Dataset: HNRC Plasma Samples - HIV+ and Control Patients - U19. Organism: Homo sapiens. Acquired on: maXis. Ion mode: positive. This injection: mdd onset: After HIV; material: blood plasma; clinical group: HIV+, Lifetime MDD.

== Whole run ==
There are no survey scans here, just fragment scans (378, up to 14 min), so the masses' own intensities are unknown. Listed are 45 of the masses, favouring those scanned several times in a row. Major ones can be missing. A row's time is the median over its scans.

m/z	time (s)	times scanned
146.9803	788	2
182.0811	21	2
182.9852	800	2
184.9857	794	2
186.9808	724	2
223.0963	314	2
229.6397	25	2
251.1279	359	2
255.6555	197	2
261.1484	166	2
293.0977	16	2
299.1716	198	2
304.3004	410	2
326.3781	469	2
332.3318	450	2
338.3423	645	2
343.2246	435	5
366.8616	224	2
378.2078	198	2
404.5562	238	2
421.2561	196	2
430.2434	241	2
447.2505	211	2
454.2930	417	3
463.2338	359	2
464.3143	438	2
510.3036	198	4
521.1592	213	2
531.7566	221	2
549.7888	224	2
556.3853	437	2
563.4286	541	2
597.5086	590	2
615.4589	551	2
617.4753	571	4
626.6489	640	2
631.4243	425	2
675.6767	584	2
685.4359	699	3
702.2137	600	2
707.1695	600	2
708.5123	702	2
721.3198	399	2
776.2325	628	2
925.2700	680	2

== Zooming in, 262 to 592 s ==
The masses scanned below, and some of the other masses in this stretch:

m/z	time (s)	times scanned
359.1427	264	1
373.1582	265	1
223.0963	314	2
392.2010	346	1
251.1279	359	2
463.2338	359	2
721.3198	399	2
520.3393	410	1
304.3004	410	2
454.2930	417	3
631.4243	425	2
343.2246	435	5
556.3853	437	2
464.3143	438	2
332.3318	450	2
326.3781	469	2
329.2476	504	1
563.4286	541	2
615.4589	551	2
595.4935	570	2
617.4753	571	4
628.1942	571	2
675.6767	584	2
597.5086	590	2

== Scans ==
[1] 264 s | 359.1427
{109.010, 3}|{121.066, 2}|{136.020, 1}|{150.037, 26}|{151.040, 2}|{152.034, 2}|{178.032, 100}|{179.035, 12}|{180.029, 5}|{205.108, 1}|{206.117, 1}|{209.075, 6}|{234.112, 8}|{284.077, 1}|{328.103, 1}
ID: Ion C19H23N2O3S+, likely [M+H]+ of C19H22N2O3S; structure open. Confidence 0.93. Likely class: Benzothiazepines.
Possible structures for C19H22N2O3S [M+H]+ (probability):
CNCCN1C(=O)C(O)C(c2ccc(OC)cc2)Sc2ccccc21: 0.50
Deacetyl-O-demethyldiltiazem, CN(C)CCN1C(=O)C(O)C(c2ccc(O)cc2)Sc2ccccc21: 0.24
other: 0.26

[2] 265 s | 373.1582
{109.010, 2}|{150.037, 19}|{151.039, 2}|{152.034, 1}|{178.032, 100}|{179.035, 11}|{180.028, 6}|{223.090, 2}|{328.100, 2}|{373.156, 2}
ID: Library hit: Desacetyldiltiazem; C20H24N2O3S; [M+H]+; COc1ccc(C2Sc3ccccc3N(CCN(C)C)C(=O)C2O)cc1. Class: Organoheterocyclic compounds / Benzothiazepines.

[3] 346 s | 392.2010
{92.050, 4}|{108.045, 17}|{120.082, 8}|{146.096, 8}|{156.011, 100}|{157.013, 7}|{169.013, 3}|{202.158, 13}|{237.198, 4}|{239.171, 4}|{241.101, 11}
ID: Ion C20H30N3O3S+, likely [M+H]+ of C20H29N3O3S; structure open. Confidence 0.98. Likely class: Benzene and substituted derivatives.
Possible structures for C20H29N3O3S [M+H]+ (probability):
CC(C)CN(CC(O)C(N)Cc1ccccc1)S(=O)(=O)c1ccc(N)cc1: 0.50
other: 0.50

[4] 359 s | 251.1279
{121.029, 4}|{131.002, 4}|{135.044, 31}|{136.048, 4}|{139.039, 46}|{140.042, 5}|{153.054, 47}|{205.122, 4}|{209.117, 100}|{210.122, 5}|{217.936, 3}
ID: Ion C14H19O4+, likely [M+H]+ of C14H18O4; structure open. Confidence 0.79.

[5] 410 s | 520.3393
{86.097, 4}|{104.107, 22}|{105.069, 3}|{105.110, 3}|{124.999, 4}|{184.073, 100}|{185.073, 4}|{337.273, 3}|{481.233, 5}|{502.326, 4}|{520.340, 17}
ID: LPC 18:2, C26H50NO7P, [M+H]+; lysophosphatidylcholine by its class-specific fragments.

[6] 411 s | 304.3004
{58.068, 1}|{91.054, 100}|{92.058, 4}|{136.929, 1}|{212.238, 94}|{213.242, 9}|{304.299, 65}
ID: Composition C21H38N+; not identified further. Confidence 1.00. Likely class: Benzene and substituted derivatives.

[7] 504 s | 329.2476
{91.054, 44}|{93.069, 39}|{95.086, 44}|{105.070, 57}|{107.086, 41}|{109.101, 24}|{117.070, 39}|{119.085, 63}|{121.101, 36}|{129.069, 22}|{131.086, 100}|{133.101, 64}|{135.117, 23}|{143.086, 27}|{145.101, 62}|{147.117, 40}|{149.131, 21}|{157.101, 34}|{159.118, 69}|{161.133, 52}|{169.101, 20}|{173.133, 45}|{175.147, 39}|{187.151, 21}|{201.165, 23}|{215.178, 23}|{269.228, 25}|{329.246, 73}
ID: C22H32O2, seen as [M+H]+: FA 22:6. Double-bond position and branching are not determined. Belongs to fatty acid.

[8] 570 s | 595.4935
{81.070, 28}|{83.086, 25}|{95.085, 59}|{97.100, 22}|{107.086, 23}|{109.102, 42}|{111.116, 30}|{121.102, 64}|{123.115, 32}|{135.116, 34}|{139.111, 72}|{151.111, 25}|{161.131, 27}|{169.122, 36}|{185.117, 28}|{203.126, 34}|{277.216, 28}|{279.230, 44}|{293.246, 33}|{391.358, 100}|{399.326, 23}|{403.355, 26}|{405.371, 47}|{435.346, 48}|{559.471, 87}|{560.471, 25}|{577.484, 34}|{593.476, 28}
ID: Best ion formula, uncertain: C36H67O6+. Confidence 0.89.
Possible structures for C36H66O6 [M+H]+ (probability):
13,24-dioxohexatriacontanedioic acid, O=C(O)CCCCCCCCCCCC(=O)CCCCCCCCCCC(=O)CCCCCCCCCCCC(=O)O: 0.04
CCCCCCC(O)CC=CCCCCCCC(C(=O)O)C(=CCCCCCCCCO)CCCCCCCC(=O)O: 0.03
other: 0.93

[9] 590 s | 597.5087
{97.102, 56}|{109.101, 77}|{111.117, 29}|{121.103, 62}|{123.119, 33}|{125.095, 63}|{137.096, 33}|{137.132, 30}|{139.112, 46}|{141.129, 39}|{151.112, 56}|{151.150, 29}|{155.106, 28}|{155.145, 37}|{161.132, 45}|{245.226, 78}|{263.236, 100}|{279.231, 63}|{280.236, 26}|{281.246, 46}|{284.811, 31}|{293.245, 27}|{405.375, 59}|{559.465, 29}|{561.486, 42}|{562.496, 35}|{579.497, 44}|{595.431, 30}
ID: Composition C36H69O6+; not identified further. Confidence 0.90.

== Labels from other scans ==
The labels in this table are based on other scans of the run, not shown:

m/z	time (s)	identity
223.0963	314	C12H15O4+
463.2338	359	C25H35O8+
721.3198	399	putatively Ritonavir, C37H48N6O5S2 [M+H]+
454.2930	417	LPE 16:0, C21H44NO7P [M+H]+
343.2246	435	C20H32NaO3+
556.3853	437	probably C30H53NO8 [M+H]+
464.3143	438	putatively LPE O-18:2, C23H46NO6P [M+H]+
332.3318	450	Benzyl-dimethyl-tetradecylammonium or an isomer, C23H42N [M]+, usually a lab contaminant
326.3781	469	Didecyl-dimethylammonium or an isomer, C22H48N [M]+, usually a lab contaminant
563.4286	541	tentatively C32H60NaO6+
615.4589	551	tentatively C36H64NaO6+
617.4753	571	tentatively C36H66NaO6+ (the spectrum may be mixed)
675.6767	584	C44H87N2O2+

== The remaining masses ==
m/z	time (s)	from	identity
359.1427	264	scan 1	probably C19H22N2O3S [M+H]+
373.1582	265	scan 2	putatively Desacetyldiltiazem, C20H24N2O3S [M+H]+
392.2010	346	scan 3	probably C20H29N3O3S [M+H]+
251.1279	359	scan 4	probably C14H18O4 [M+H]+
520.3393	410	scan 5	LPC 18:2, C26H50NO7P [M+H]+
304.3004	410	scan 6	C21H38N+
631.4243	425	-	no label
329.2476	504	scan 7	putatively FA 22:6, C22H32O2 [M+H]+
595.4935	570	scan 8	tentatively C36H67O6+
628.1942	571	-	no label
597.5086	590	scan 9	C36H69O6+